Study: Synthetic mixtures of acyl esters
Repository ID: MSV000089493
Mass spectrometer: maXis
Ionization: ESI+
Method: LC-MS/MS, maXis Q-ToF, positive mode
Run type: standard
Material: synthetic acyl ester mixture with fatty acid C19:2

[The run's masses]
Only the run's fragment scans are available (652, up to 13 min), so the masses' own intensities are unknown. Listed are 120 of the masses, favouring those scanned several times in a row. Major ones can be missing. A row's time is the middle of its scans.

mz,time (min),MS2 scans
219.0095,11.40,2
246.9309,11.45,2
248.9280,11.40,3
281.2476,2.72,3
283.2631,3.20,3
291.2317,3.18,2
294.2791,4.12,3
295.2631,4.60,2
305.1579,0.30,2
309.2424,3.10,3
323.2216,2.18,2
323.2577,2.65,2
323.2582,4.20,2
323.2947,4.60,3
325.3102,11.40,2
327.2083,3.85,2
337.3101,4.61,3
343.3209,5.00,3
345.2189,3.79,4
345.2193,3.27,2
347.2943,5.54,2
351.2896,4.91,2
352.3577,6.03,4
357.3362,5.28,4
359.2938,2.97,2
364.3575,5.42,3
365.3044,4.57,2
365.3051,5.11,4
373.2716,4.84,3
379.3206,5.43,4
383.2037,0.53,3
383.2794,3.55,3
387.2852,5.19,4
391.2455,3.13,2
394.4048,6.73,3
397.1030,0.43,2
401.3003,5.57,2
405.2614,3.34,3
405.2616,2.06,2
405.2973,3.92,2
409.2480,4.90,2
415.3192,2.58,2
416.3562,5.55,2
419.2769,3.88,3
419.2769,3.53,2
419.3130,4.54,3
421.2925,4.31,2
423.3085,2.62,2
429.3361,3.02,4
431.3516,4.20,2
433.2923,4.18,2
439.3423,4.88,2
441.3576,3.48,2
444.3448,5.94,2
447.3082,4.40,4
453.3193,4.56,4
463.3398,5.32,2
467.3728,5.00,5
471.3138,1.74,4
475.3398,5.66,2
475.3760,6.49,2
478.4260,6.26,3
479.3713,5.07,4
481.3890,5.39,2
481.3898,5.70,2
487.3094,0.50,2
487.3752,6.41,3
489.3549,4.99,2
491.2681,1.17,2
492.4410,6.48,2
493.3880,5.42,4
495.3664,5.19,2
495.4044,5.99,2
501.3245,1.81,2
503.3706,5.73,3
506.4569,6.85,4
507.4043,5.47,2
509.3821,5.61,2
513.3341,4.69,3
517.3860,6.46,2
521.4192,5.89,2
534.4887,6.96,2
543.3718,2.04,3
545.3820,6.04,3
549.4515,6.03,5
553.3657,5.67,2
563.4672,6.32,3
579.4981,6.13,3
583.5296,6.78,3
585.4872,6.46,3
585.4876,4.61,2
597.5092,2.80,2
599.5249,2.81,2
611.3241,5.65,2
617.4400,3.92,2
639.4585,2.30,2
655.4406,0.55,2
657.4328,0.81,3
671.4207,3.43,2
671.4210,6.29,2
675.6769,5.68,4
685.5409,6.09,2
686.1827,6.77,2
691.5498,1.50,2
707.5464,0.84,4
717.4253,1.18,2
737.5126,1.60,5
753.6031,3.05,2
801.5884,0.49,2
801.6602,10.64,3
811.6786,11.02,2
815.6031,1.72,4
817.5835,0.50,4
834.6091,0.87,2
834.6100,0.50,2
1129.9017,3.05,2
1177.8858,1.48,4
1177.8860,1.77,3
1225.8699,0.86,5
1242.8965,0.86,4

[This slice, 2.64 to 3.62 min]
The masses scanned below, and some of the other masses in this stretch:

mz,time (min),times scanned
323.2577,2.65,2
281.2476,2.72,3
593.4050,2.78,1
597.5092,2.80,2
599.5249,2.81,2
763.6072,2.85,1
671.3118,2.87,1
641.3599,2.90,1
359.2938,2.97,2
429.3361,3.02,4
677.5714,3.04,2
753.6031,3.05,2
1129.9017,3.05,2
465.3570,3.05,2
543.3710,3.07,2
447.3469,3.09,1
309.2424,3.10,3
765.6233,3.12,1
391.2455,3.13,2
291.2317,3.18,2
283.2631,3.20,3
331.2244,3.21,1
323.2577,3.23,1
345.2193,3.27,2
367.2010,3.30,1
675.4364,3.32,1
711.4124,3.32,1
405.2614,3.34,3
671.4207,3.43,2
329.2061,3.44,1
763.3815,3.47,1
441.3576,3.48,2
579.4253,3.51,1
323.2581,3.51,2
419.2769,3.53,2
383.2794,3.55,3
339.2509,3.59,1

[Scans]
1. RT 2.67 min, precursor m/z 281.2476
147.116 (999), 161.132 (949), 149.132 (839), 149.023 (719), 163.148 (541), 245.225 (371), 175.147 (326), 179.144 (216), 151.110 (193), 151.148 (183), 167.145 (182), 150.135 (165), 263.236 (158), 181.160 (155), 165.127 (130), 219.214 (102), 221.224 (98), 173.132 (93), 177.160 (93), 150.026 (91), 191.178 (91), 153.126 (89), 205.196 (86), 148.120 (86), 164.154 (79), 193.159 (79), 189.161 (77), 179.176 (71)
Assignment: Ion formula probably C18H33O2+. A better scan would help confirm this.

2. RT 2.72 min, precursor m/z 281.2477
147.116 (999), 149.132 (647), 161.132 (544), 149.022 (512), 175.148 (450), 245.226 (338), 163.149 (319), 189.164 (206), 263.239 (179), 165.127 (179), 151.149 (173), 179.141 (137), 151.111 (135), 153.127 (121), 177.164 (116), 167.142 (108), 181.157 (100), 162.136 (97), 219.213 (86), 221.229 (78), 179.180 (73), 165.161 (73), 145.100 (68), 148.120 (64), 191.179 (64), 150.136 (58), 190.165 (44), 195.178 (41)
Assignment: Ion formula probably C18H33O2+. A better scan would help confirm this.
Annotated peaks: 245.226 = C18H29+ (2 H2O lost) | 191.179 = C14H23+ (C4H10O2 lost) | 181.157 = C12H21O+ | 177.164 = C13H21+ | 167.142 = C11H19O+ | 165.127 = C11H17O+ | 151.149 = C11H19+

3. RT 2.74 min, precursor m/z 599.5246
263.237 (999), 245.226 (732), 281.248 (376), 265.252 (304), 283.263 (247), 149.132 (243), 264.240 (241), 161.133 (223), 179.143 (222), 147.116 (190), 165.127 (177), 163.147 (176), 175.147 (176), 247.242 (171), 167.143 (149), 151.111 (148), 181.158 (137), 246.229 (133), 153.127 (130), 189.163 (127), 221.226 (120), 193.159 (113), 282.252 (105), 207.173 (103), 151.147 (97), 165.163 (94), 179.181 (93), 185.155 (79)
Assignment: Ion formula probably C36H71O6+.
Annotated peaks: 283.263 = C18H35O2+ | 281.248 = C18H33O2+ | 265.252 = C18H33O+ | 263.237 = C18H31O+ | 247.242 = C18H31+ | 245.226 = C18H29+ | 221.226 = C16H29+ | 207.173 = C14H23O+ | 193.159 = C13H21O+ | 189.163 = C14H21+ | 181.158 = C12H21O+ | 179.143 = C12H19O+ | 167.143 = C11H19O+ | 165.163 = C12H21+ | 165.127 = C11H17O+ | 151.147 = C11H19+
Structure candidates for C36H70O6 [M+H]+, most likely first: 12-hydroxy-2-(12-hydroxyoctadecanoyloxy)octadecanoic acid, CCCCCCC(O)CCCCCCCCCCC(=O)OC(CCCCCCCCCC(O)CCCCCC)C(=O)O (4%) | CCCCCCC(O)CCCCCCCCCCC(=O)OC(CCCCCC)CCC(O)CCCCCCCC(=O)O (in silico) (3%) | CCCCCCC(CCCCCCCCCCC(=O)O)OC(=O)CCCCCCCCCCC(O)CCCCCCO (in silico) (3%) | other (90%)

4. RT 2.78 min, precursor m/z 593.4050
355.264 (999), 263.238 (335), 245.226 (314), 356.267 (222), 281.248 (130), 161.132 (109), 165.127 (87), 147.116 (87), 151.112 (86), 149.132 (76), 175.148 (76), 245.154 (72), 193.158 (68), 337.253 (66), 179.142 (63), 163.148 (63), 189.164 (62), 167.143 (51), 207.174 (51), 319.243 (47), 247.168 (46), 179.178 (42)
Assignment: Ion formula probably C34H57O8+.
Annotated peaks: 355.264 = C24H35O2+ | 281.248 = C18H33O2+ | 247.168 = C16H23O2+ | 245.226 = C18H29+ | 245.154 = C16H21O2+ | 207.174 = C14H23O+ | 193.158 = C13H21O+ | 189.164 = C14H21+ | 179.142 = C12H19O+ | 167.143 = C11H19O+ | 165.127 = C11H17O+

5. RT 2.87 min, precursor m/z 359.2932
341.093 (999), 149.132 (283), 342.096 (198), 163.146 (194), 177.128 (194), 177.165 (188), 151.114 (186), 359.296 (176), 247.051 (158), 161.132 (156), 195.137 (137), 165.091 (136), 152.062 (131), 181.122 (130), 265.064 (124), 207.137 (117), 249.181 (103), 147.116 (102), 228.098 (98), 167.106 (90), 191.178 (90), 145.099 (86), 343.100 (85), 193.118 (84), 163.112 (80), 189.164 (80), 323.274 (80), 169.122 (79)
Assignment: The ion is C24H39O2+. A better scan would help confirm this. Much of the strong signal is not assigned to this ion.

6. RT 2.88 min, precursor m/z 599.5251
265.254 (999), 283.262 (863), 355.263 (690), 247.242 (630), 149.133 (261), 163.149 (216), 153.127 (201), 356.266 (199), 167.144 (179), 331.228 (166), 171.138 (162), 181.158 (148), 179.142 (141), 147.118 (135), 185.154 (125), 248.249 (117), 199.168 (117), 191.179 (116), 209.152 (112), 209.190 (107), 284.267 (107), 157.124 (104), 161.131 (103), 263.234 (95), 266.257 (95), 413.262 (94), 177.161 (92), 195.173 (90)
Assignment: Likely formula C36H70O6 ([M+H]+, ion C36H71O6+).

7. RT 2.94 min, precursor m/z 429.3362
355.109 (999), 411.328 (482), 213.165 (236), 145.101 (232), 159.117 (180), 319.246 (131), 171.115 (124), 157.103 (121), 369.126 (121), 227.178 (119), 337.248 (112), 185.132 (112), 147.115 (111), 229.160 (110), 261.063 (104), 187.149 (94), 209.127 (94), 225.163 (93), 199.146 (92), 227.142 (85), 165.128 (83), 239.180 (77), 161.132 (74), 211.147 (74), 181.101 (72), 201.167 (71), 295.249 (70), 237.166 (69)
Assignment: The ion is C28H45O3+. A better scan would help confirm this.

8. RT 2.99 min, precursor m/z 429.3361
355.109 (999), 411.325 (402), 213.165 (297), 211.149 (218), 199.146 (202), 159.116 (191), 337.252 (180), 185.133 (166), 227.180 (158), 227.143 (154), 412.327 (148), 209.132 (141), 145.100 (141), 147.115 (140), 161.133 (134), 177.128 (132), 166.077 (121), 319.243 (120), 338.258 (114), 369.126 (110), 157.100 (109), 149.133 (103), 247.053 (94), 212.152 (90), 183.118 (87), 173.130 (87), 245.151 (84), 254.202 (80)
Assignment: The ion is C28H45O3+. A better scan would help confirm this.

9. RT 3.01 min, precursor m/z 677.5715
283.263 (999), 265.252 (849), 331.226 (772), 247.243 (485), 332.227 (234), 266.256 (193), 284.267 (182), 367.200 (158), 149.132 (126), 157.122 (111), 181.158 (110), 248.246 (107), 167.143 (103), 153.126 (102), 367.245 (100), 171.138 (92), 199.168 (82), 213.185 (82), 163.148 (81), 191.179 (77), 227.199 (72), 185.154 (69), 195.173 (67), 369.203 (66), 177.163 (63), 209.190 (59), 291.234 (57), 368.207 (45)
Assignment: Ion formula probably C42H77O6+. A better scan would help confirm this.
Annotated peaks: 331.226 = C21H31O3+ | 283.263 = C18H35O2+ | 265.252 = C18H33O+ | 247.243 = C18H31+ | 227.199 = C14H27O2+ | 213.185 = C13H25O2+ | 209.190 = C14H25O+ | 191.179 = C14H23+ | 185.154 = C11H21O2+ | 181.158 = C12H21O+ | 177.163 = C13H21+ | 171.138 = C10H19O2+ | 167.143 = C11H19O+ | 157.122 = C9H17O2+

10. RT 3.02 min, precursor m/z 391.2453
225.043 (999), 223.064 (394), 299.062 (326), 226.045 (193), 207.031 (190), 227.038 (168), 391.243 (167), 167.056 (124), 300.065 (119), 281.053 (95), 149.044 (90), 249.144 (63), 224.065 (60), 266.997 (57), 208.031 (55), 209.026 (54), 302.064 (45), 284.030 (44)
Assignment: Reads as siloxane background ion.

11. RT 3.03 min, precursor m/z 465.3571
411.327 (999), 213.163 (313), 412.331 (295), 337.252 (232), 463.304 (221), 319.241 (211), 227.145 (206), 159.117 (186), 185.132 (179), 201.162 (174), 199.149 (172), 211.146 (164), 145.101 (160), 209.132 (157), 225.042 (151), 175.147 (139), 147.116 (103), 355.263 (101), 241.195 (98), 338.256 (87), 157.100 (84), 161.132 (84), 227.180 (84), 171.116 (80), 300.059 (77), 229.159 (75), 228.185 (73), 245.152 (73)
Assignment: Fragments with one fitting formula: 171.116 C13H15+, 159.117 C12H15+.

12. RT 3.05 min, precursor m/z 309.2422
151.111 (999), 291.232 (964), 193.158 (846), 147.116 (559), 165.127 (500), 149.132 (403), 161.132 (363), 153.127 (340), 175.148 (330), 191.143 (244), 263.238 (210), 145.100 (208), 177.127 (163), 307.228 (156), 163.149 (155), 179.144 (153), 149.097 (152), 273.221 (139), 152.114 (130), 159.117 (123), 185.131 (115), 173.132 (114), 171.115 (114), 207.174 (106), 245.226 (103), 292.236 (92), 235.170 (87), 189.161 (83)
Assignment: The ion is C19H33O3+.
Annotated peaks: 273.221 = C19H29O+ (2 H2O lost) | 245.226 = C18H29+ (CH2O2 + H2O lost) | 235.170 = C15H23O2+ (C4H10O lost) | 207.174 = C14H23O+ | 193.158 = C13H21O+ | 191.143 = C13H19O+ | 177.127 = C12H17O+ | 165.127 = C11H17O+ | 159.117 = C12H15+

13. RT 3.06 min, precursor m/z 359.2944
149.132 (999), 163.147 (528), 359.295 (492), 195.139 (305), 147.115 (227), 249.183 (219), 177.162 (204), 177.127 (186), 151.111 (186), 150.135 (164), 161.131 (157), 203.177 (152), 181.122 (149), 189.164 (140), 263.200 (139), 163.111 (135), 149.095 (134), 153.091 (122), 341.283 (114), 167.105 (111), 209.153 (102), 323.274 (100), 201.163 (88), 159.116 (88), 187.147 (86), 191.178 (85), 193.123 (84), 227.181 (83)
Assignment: The ion is C24H39O2+. Likely class: Steroids and steroid derivatives.
Annotated peaks: 359.295 = C24H39O2+ precursor | 341.283 = C24H37O+ (H2O lost) | 263.200 = C17H27O2+ (C7H12 lost) | 209.153 = C13H21O2+ | 201.163 = C15H21+ | 195.139 = C12H19O2+ | 191.178 = C14H23+ | 181.122 = C11H17O2+ | 177.162 = C13H21+ | 177.127 = C12H17O+ | 167.105 = C10H15O2+ | 163.111 = C11H15O+ | 159.116 = C12H15+ | 153.091 = C9H13O2+ | 149.095 = C10H13O+

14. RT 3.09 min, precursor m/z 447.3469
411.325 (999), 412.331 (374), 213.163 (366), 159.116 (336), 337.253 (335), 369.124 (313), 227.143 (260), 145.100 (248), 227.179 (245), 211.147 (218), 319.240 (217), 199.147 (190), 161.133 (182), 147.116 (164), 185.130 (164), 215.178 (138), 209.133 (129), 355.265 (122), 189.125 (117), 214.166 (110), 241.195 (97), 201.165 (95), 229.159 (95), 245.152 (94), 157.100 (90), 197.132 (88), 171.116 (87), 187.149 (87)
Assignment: The ion is C28H47O4+. Another ion of the same compound would help confirm this.
Annotated peaks: 411.325 = C28H43O2+ (2 H2O lost) | 245.152 = C16H21O2+ | 241.195 = C18H25+ | 229.159 = C16H21O+ | 227.179 = C17H23+ | 227.143 = C16H19O+ | 213.163 = C16H21+ | 211.147 = C16H19+ | 209.133 = C16H17+ | 199.147 = C15H19+ | 197.132 = C15H17+ | 171.116 = C13H15+ | 159.116 = C12H15+

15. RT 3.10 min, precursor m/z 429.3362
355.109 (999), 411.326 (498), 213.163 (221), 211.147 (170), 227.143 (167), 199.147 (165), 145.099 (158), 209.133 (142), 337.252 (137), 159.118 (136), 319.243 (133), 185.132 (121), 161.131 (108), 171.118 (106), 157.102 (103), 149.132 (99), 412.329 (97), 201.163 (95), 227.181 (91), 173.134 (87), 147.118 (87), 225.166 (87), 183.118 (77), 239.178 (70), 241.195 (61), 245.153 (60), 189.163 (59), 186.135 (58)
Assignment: The ion is C28H45O3+. A better scan would help confirm this.

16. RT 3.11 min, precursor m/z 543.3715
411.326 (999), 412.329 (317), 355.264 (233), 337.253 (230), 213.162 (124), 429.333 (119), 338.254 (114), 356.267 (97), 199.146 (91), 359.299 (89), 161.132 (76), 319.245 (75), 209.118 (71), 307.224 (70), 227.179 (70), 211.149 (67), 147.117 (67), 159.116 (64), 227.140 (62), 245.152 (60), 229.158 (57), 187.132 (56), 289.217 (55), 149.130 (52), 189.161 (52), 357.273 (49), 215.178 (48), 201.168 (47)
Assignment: Precursor loses C5H8O4 to 411.326. Fragments with one fitting formula: 159.116 C12H15+.

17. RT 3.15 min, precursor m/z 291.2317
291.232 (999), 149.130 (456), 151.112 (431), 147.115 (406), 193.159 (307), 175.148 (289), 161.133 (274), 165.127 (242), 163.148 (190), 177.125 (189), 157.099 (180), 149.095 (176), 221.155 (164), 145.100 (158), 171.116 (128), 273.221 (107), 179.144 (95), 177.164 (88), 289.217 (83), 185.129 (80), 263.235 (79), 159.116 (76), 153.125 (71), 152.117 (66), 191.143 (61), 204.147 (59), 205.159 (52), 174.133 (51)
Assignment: The ion is C19H31O2+.

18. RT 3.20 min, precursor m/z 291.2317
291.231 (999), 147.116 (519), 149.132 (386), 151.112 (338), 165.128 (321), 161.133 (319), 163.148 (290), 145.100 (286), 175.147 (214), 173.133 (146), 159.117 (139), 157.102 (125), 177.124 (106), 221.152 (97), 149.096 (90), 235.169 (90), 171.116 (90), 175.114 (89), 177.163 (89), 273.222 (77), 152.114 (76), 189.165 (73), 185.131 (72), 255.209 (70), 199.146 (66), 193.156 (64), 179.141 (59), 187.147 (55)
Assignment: The ion is C19H31O2+.
Annotated peaks: 273.222 = C19H29O+ (H2O lost) | 235.169 = C15H23O2+ (C4H8 lost) | 221.152 = C14H21O2+ (C5H10 lost) | 187.147 = C14H19+ | 177.163 = C13H21+ | 173.133 = C13H17+ | 165.128 = C11H17O+ | 159.117 = C12H15+ | 149.096 = C10H13O+

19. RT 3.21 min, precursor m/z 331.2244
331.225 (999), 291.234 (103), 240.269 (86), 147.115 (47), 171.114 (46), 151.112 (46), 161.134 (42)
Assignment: The ion is C19H32NaO3+. Another ion of the same compound would help confirm this.

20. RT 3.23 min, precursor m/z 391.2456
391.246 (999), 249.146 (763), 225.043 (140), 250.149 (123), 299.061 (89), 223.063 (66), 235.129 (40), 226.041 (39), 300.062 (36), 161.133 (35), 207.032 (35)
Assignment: The ion is C21H36NaO5+. Another ion of the same compound would help confirm this.
Annotated peaks: 391.246 = C21H36NaO5+ precursor | 249.146 = C13H22NaO3+ | 235.129 = C12H20NaO3+

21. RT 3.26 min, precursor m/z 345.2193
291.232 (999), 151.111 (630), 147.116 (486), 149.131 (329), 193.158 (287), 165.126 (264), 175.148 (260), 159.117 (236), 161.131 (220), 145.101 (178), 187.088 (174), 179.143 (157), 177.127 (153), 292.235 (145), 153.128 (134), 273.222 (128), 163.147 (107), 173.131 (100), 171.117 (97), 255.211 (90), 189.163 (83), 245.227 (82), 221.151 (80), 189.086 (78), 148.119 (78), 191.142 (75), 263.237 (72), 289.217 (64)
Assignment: Fragments with one fitting formula: 173.131 C13H17+, 171.117 C13H15+, 159.117 C12H15+.

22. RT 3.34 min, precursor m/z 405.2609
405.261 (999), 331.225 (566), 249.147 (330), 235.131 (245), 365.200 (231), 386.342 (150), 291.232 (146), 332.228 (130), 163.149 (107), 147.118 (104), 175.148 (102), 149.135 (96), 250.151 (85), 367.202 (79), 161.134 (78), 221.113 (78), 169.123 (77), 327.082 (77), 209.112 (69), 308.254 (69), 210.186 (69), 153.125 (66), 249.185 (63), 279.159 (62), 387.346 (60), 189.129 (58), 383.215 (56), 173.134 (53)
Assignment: Ion formula probably C22H38NaO5+.
Annotated peaks: 405.261 = C22H38NaO5+ precursor | 279.159 = C16H23O4+ | 249.185 = C16H25O2+ | 249.147 = C15H21O3+ | 235.131 = C12H20NaO3+
Structure candidates for C22H38O5 [M+Na]+, most likely first: Unoprostone, CCCCCCCC(=O)CCC1C(O)CC(O)C1CC=CCCCC(=O)O (22%) | other (78%)

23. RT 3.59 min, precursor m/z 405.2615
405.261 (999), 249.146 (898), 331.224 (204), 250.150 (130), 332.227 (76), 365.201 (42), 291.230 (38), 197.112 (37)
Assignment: Likely formula C22H38O5 ([M+Na]+, ion C22H38NaO5+).
Annotated peaks: 405.261 = C22H38NaO5+ precursor | 331.224 = C19H32NaO3+ (C3H6O2 lost) | 249.146 = C13H22NaO3+

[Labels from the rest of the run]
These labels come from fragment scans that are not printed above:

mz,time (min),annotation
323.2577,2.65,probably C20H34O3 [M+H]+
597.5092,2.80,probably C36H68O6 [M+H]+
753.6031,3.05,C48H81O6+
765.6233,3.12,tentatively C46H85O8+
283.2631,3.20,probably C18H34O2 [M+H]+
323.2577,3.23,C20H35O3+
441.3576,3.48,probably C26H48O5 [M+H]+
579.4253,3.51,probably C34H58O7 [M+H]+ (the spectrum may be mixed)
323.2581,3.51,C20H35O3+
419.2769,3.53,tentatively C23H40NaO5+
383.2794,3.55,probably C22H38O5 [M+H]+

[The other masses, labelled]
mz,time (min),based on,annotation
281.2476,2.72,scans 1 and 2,tentatively C18H33O2+
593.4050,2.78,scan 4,tentatively C34H57O8+
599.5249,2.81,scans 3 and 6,probably C36H70O6 [M+H]+
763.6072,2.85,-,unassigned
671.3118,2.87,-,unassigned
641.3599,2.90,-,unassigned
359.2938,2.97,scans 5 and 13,probably C24H39O2+ (the spectrum may be mixed)
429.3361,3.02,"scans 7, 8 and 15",probably C28H45O3+
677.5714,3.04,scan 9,tentatively C42H77O6+
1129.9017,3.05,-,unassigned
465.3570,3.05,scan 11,unassigned
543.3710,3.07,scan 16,unassigned
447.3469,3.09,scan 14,probably C28H47O4+
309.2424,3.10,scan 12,C19H33O3+
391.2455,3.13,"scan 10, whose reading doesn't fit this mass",unassigned
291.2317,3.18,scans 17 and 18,probably C19H31O2+
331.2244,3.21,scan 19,probably C19H32NaO3+
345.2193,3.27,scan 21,unassigned
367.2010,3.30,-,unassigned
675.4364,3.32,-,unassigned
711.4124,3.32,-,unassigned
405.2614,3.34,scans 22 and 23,probably C22H38O5 [M+Na]+
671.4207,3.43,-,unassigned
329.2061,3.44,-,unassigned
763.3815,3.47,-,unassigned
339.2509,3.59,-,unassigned